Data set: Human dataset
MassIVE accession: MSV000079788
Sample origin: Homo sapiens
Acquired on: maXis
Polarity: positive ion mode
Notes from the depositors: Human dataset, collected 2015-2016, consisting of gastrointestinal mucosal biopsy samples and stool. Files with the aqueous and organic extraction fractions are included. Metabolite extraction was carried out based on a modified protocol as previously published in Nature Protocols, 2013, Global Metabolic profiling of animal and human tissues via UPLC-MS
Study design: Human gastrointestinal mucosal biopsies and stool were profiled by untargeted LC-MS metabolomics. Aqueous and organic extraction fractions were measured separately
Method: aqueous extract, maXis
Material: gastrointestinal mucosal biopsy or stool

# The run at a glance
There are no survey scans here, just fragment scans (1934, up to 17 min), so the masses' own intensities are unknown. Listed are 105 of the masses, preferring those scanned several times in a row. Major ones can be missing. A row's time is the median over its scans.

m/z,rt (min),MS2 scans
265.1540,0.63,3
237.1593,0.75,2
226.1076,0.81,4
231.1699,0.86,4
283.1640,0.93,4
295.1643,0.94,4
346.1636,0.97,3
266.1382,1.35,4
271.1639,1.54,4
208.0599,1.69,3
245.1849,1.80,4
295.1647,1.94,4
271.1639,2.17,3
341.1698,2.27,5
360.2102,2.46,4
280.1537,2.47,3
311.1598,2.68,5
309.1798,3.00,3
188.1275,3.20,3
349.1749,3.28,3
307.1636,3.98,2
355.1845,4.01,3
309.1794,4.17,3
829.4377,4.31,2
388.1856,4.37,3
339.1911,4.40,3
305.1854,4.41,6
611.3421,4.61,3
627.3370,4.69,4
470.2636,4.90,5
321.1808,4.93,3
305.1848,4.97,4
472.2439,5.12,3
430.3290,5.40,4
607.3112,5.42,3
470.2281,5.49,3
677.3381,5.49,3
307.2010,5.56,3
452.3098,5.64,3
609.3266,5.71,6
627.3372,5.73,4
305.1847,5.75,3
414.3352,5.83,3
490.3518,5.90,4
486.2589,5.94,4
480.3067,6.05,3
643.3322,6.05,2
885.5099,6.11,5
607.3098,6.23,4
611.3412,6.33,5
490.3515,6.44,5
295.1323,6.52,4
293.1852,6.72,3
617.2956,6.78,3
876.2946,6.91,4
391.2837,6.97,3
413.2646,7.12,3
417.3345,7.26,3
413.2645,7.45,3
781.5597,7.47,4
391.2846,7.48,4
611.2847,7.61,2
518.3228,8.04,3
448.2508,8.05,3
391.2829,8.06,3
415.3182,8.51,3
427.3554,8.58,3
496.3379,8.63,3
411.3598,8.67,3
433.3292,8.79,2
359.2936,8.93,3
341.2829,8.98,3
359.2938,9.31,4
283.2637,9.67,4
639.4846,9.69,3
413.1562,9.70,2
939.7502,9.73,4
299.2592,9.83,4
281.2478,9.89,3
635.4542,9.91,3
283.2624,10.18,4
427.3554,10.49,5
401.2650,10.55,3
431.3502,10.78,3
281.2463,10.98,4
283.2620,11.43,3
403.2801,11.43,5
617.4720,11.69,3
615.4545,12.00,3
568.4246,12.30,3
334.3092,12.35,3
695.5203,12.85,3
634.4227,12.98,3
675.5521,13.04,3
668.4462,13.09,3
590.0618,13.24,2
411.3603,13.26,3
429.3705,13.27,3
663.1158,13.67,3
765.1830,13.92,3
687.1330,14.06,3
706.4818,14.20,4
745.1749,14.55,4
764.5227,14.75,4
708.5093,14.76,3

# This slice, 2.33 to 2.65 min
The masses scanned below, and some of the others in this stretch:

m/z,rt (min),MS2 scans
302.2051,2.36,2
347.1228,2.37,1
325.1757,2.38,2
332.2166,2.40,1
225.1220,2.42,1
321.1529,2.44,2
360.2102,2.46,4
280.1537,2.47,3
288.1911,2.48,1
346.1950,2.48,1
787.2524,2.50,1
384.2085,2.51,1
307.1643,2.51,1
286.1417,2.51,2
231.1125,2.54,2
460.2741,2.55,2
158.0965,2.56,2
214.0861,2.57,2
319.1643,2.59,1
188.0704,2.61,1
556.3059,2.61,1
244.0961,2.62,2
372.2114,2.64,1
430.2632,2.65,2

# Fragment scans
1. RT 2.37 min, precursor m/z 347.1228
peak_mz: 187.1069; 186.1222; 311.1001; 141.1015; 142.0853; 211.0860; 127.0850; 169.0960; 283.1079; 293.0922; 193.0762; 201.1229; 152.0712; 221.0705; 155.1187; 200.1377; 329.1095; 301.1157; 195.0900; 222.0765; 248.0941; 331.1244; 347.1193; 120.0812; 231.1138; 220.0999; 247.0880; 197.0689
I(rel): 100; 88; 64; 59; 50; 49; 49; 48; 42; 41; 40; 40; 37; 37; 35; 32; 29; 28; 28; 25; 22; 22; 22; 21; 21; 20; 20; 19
C17H19N2O6+; most likely C17H18N2O6 as [M+H]+. No structure assigned.

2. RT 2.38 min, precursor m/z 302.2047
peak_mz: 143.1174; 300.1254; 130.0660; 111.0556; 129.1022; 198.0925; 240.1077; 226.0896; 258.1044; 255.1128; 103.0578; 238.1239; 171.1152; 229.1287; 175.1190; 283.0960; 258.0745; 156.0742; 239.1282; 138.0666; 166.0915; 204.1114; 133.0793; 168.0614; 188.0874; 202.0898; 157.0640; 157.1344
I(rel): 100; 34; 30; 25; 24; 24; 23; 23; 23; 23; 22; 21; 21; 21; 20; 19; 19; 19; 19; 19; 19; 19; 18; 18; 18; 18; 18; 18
No confident formula. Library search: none.

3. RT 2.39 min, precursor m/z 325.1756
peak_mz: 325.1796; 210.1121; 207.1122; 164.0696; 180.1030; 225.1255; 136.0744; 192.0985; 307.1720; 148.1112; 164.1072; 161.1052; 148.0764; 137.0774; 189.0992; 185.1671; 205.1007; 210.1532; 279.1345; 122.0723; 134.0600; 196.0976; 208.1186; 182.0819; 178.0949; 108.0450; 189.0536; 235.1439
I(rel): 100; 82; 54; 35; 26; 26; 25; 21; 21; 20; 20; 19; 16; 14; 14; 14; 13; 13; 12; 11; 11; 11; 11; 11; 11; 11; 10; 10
Precursor loses C2H6O to 279.1345. Small ions: 164.1072 C10H14NO+, 108.0450 C6H6NO+. No confident formula. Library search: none.

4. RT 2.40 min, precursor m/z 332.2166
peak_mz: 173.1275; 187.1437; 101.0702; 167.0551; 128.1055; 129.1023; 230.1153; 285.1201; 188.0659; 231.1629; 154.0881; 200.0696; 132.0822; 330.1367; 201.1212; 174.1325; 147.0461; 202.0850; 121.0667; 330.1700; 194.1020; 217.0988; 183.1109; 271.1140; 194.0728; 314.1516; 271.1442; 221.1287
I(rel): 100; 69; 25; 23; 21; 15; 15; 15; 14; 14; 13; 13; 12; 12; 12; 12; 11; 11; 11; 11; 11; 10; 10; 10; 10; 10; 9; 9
Best ion formula, uncertain: C15H30N3O5+. Confidence 0.61.
Candidates for C15H29N3O5 [M+H]+, with the chance of each:
- Thr-Val-Leu, CC(C)CC(NC(=O)C(NC(=O)C(N)C(C)O)C(C)C)C(=O)O 0.15
- Ser-Ile-Ile, CCC(C)C(NC(=O)C(NC(=O)C(N)CO)C(C)CC)C(=O)O 0.08
- Ser-Leu-Leu, CC(C)CC(NC(=O)C(CC(C)C)NC(=O)C(N)CO)C(=O)O 0.07
- Ser-Ile-Leu, CCC(C)C(NC(=O)C(N)CO)C(=O)NC(CC(C)C)C(=O)O 0.05
- Ser-Leu-Ile, CCC(C)C(NC(=O)C(CC(C)C)NC(=O)C(N)CO)C(=O)O 0.03
- something else 0.62
Fragment ions:
- 221.1287 C12H17N2O2+
- 194.1020 C7H16NO5+ loss of C8H14N2
- 188.0659 C6H10N3O4+ loss of C9H20O
- 187.1437 C9H19N2O2+ loss of C6H11NO3
- 173.1275 C8H17N2O2+ loss of C7H13NO3
- 129.1023 C6H13N2O+
- 101.0702 C4H9N2O+

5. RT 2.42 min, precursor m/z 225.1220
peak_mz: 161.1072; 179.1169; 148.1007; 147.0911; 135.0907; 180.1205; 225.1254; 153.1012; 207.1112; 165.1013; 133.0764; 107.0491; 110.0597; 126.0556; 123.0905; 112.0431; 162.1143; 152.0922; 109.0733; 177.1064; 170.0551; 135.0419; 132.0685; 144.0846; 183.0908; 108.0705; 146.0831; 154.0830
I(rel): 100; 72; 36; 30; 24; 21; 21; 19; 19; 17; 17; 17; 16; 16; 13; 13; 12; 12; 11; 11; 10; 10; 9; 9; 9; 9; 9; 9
Best ion formula, uncertain: C11H17N2O3+. Confidence 0.83.
Fragment ions:
- 225.1254 C11H17N2O3+ (precursor)
- 179.1169 C10H15N2O+ loss of CH2O2
- 165.1013 C9H13N2O+ loss of C2H4O2
- 162.1143 C10H14N2+•
- 161.1072 C10H13N2+ loss of CH2O2 + H2O
- 147.0911 C9H11N2+ loss of C2H6O3
- 135.0907 C8H11N2+ loss of C3H6O3
- 133.0764 C8H9N2+ loss of C3H8O3
- 126.0556 C6H8NO2+ loss of C5H9NO
- 110.0597 C6H8NO+ loss of C5H9NO2
- 107.0491 C7H7O+ loss of C4H10N2O2

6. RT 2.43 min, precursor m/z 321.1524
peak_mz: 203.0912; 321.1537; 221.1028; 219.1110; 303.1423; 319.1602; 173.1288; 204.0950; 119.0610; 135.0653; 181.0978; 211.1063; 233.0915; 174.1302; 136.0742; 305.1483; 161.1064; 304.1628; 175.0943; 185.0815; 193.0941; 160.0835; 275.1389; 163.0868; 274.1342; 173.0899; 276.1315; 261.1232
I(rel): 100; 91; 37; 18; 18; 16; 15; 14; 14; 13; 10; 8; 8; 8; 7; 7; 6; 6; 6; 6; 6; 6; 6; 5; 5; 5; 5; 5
Precursor loses H2O to 303.1423. Small ions: 161.1064 C10H13N2+. No confident formula. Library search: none.

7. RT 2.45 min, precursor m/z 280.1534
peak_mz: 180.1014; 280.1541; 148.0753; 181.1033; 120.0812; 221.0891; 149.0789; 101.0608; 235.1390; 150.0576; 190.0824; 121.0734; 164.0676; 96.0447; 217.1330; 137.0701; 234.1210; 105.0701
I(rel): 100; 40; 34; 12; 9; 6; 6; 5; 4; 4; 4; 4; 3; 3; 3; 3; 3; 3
Composition C15H22NO4+; not identified further. Confidence 0.98.
Fragment ions:
- 280.1541 C15H22NO4+ (precursor)
- 180.1014 C10H14NO2+ loss of C5H8O2
- 148.0753 C9H10NO+ loss of C6H12O3
- 120.0812 C8H10N+ loss of C7H12O4

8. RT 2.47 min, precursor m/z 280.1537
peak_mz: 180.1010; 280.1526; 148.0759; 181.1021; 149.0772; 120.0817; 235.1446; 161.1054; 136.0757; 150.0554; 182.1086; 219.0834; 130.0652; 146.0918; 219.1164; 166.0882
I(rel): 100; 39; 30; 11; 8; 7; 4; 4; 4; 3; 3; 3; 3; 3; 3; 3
Composition C15H22NO4+; not identified further. Confidence 0.99.
Fragment ions:
- 280.1526 C15H22NO4+ (precursor)
- 180.1010 C10H14NO2+ loss of C5H8O2
- 148.0759 C9H10NO+ loss of C6H12O3

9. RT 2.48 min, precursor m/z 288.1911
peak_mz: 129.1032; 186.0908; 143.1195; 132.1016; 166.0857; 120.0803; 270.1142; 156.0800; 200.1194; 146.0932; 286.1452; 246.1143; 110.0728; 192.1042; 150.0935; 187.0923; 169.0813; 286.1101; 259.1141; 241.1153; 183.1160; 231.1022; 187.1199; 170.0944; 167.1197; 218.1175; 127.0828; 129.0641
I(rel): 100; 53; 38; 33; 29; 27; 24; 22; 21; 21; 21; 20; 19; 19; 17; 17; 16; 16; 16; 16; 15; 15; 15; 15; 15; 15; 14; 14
Best ion formula, uncertain: C13H26N3O4+. A better scan would help confirm this. Much of the strong signal is not assigned to this ion.

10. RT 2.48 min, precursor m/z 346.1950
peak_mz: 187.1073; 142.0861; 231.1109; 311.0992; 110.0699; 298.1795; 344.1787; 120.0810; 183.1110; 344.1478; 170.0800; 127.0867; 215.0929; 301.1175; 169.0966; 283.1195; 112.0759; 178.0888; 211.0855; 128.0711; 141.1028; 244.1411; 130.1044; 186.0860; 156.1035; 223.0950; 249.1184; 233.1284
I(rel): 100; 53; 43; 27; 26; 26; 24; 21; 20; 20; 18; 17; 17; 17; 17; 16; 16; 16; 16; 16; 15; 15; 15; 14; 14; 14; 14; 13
Small ions: 141.1028 C7H13N2O+, 128.0711 C6H10NO2+, 127.0867 C6H11N2O+, 120.0810 C8H10N+, 112.0759 C6H10NO+. Often a marker: 120.0810 (phenylalanine immonium); isomers are possible. No confident formula. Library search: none.

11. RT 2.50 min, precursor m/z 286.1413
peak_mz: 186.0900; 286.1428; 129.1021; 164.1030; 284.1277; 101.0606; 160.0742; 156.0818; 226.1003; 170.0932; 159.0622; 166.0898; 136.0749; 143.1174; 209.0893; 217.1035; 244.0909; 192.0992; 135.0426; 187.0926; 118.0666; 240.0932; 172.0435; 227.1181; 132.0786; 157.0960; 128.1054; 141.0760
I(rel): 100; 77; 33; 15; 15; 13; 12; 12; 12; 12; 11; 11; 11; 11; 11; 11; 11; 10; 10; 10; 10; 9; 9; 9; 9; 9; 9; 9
Best ion formula, uncertain: C17H20NO3+. A better scan would help confirm this.

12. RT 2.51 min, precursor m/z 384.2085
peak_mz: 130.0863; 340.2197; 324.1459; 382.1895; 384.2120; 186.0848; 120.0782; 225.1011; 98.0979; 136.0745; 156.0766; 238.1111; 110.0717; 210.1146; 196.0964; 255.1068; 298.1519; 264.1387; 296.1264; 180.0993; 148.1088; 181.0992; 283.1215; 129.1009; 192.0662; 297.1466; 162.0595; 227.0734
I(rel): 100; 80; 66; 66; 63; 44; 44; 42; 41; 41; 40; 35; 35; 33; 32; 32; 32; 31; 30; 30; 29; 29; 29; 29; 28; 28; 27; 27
Precursor loses CO2 to 340.2197. Small ions: 156.0766 C6H10N3O2+, 130.0863 C6H12NO2+. No confident formula. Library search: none.

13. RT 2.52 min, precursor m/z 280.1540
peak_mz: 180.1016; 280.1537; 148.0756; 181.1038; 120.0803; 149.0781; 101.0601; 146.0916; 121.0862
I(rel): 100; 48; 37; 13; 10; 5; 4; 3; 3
Composition C15H22NO4+; not identified further. Confidence 0.99.
Fragment ions:
- 280.1537 C15H22NO4+ (precursor)
- 180.1016 C10H14NO2+ loss of C5H8O2
- 148.0756 C9H10NO+ loss of C6H12O3
- 120.0803 C8H10N+ loss of C7H12O4

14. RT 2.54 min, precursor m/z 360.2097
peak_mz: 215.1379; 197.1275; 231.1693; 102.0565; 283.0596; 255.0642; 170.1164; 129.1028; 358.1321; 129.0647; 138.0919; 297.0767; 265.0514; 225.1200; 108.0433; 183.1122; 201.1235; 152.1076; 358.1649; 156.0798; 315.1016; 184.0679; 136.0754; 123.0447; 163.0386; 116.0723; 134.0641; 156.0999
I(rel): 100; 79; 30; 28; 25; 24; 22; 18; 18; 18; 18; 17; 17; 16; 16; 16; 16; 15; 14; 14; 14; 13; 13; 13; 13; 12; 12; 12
Precursor loses C5H7NO3 to 231.1693. Small ions: 152.1076 C9H14NO+, 138.0919 C8H12NO+, 129.1028 C6H13N2O+, 123.0447 C7H7O2+. No confident formula. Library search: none.

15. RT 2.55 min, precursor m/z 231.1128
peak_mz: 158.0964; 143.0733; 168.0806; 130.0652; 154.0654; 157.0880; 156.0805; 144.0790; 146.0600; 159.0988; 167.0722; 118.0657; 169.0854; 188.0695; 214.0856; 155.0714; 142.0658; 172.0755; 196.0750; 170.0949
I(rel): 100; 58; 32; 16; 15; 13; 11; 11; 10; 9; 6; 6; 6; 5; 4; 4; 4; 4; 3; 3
C13H14N2O2, seen as [M+H]+. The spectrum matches Tetrahydroharman-3-carboxylic acid, CC1NC(C(=O)O)Cc2c1[nH]c1ccccc21 (MSI level 2). Compound class: Harmala alkaloids.
Fragment ions:
- 214.0856 C13H12NO2+ loss of NH3
- 196.0750 C13H10NO+ loss of H2O + NH3
- 188.0695 C11H10NO2+ loss of C2H5N
- 168.0806 C12H10N+ loss of CH5NO2
- 158.0964 C11H12N+ loss of C2H3NO2
- 157.0880 C11H11N+•
- 156.0805 C11H10N+ loss of C2H5NO2
- 154.0654 C11H8N+ loss of C2H7NO2
- 146.0600 C9H8NO+ loss of C4H7NO
- 143.0733 C10H9N+•
- 142.0658 C10H8N+ loss of C3H7NO2
- 130.0652 C9H8N+ indolylmethyl (quinolinium)
- 118.0657 C8H8N+ loss of C5H7NO2

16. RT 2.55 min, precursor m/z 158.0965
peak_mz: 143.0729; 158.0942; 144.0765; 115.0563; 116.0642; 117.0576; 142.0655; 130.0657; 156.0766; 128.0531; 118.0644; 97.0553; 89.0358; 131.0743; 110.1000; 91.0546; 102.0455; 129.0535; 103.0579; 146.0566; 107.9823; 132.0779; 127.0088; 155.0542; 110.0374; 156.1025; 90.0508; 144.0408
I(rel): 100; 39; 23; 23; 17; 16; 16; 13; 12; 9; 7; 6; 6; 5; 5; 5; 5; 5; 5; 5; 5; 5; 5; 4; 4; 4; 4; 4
C11H12N+; most likely C11H11N as [M+H]+. No structure assigned. A better scan would help confirm this. Confidence 0.88.
Candidates for C11H11N [M+H]+, with the chance of each:
- 2,6-Dimethylquinoline, Cc1ccc2nc(C)ccc2c1 0.23
- something else 0.77
Fragment ions:
- 143.0729 C10H9N+•
- 142.0655 C10H8N+ loss of CH4
- 130.0657 C9H8N+ loss of C2H4
- 118.0644 C8H8N+ loss of C3H4
- 117.0576 C8H7N+•
- 91.0546 C7H7+ loss of C4H5N

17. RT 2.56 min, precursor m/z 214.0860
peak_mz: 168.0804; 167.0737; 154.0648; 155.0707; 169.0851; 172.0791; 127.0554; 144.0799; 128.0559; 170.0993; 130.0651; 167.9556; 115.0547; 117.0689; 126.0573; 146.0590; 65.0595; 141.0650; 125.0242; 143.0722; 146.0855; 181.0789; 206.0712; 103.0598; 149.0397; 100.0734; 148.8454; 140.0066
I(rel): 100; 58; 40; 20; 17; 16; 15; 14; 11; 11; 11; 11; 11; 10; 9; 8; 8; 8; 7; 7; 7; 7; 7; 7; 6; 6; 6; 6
Elutes with scan 15, and together they fit one molecule, C13H14N2O2, as [M+H]+ there and [M+H-NH3]+ here. That would make the ion C13H12NO2+.
Fragment ions:
- 168.0804 C12H10N+ loss of CH2O2
- 167.0737 C12H9N+•
- 154.0648 C11H8N+ loss of C2H4O2
- 146.0590 C9H8NO+ loss of C4H4O
- 144.0799 C10H10N+ loss of C3H2O2
- 130.0651 C9H8N+ loss of C4H4O2
- 117.0689 C9H9+ loss of C4H3NO2
- 115.0547 C9H7+ loss of C4H5NO2

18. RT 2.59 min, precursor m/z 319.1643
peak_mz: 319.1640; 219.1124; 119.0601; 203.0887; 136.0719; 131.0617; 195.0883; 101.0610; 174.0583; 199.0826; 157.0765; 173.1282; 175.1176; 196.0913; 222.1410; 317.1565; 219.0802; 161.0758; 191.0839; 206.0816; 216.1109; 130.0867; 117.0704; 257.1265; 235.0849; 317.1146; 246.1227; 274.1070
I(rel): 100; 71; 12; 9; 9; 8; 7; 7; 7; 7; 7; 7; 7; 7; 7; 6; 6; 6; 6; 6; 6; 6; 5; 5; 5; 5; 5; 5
Best ion formula, uncertain: C17H23N2O4+. Confidence 0.59.
Fragment ions:
- 319.1640 C17H23N2O4+ (precursor)
- 274.1070 C15H16NO4+ loss of C2H7N
- 219.1124 C12H15N2O2+ loss of C5H8O2
- 219.0802 C16H11O+
- 206.0816 C11H12NO3+ loss of C6H11NO
- 195.0883 C10H13NO3+•
- 173.1282 C8H17N2O2+ loss of C9H6O2
- 157.0765 C10H9N2+ loss of C7H14O4
- 130.0867 C6H12NO2+ loss of C11H11NO2
- 119.0601 C7H7N2+
- 117.0704 C9H9+

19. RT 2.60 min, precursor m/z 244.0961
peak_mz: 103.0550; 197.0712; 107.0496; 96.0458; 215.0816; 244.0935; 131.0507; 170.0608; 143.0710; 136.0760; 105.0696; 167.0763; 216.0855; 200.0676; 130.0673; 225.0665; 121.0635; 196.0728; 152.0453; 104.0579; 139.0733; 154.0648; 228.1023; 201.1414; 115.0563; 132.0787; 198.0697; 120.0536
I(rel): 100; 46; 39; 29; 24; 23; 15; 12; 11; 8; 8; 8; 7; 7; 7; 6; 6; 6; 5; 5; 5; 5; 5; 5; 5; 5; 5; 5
C14H14NO3+; most likely C14H13NO3 as [M+H]+. No structure assigned. Confidence 0.72.
Fragment ions:
- 170.0608 C11H8NO+ loss of C3H6O2
- 154.0648 C11H8N+ loss of C3H6O3
- 136.0760 C8H10NO+ loss of C6H4O2
- 107.0496 C7H7O+ loss of C7H7NO2
- 105.0696 C8H9+ loss of C6H5NO3
- 103.0550 C8H7+ loss of C6H7NO3

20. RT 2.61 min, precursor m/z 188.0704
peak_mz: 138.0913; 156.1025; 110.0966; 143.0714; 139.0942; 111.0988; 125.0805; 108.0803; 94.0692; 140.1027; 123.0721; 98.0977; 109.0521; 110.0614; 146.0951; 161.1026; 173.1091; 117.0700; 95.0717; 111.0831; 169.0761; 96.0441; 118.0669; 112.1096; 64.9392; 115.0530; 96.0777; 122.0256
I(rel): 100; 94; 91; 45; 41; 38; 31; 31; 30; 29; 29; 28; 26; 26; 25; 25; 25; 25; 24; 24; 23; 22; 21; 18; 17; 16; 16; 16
Best ion formula, uncertain: C11H10NO2+. Much of the strong signal is not assigned to this ion.

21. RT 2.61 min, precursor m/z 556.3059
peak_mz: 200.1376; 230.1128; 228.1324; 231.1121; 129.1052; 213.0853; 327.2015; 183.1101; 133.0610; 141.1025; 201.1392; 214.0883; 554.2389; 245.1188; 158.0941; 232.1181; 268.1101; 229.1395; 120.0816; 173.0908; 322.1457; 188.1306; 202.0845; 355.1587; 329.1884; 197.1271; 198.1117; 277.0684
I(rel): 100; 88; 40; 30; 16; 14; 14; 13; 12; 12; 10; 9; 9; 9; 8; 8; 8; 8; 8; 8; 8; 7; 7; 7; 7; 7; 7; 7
C24H42N7O8+; most likely C24H41N7O8 as [M+H]+. No structure assigned. Confidence 0.94.
Candidates for C24H41N7O8 [M+H]+, with the chance of each:
- CCC(C)C(NC(=O)C(N)CC(N)=O)C(=O)NC(C(=O)N1CCCC1C(=O)NC(CC(N)=O)C(=O)O)C(C)C (in silico) 0.14
- CC(C)CC(NC(=O)C(N)CC(N)=O)C(=O)NC(C(=O)N1CCCC1C(=O)NC(CC(N)=O)C(=O)O)C(C)C (in silico) 0.05
- CC(NC(=O)CN)C(=O)NC(C(=O)NC(C(=O)N1CCCC1C(=O)NC(CC(N)=O)C(=O)O)C(C)C)C(C)C 0.04
- something else 0.77
Fragment ions:
- 355.1587 C10H23N6O8+
- 322.1457 C9H20N7O6+
- 277.0684 C10H9N6O4+
- 231.1121 C13H15N2O2+
- 230.1128 C9H16N3O4+
- 229.1395 C8H17N6O2+
- 228.1324 C8H16N6O2+•
- 198.1117 C10H16NO3+
- 141.1025 C7H13N2O+
- 133.0610 C4H9N2O3+
- 120.0816 C8H10N+

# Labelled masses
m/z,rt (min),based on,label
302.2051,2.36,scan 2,unlabelled
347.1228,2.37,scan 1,probably C17H18N2O6 [M+H]+
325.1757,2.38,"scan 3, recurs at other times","unlabelled (perhaps background, or a peak's tail)"
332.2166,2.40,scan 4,tentatively C15H30N3O5+
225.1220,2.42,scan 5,tentatively C11H17N2O3+
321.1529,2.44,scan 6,unlabelled
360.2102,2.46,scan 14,unlabelled
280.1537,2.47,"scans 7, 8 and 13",C15H22NO4+
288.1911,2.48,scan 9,tentatively C13H26N3O4+ (the spectrum may be mixed)
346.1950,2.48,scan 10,unlabelled
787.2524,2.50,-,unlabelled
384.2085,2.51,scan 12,unlabelled
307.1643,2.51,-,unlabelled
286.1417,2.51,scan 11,tentatively C17H20NO3+
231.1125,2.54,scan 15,"putatively Tetrahydroharman-3-carboxylic acid, C13H14N2O2 [M+H]+"
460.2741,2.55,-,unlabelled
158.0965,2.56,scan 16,probably C11H11N [M+H]+
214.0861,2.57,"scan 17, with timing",probably [M+H-NH3]+ of the molecule that gives 231.1125 (putatively Tetrahydroharman-3-carboxylic acid)
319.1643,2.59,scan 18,tentatively C17H23N2O4+
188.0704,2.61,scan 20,tentatively C11H10NO2+ (the spectrum may be mixed)
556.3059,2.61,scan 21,probably C24H41N7O8 [M+H]+
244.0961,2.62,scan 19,probably C14H13NO3 [M+H]+
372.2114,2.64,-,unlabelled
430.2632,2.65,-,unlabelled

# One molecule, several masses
- At 2.54 min, 2 masses probably come from one molecule, putatively Tetrahydroharman-3-carboxylic acid (C13H14N2O2): 231.1125 [M+H]+ and 214.0861 [M+H-NH3]+.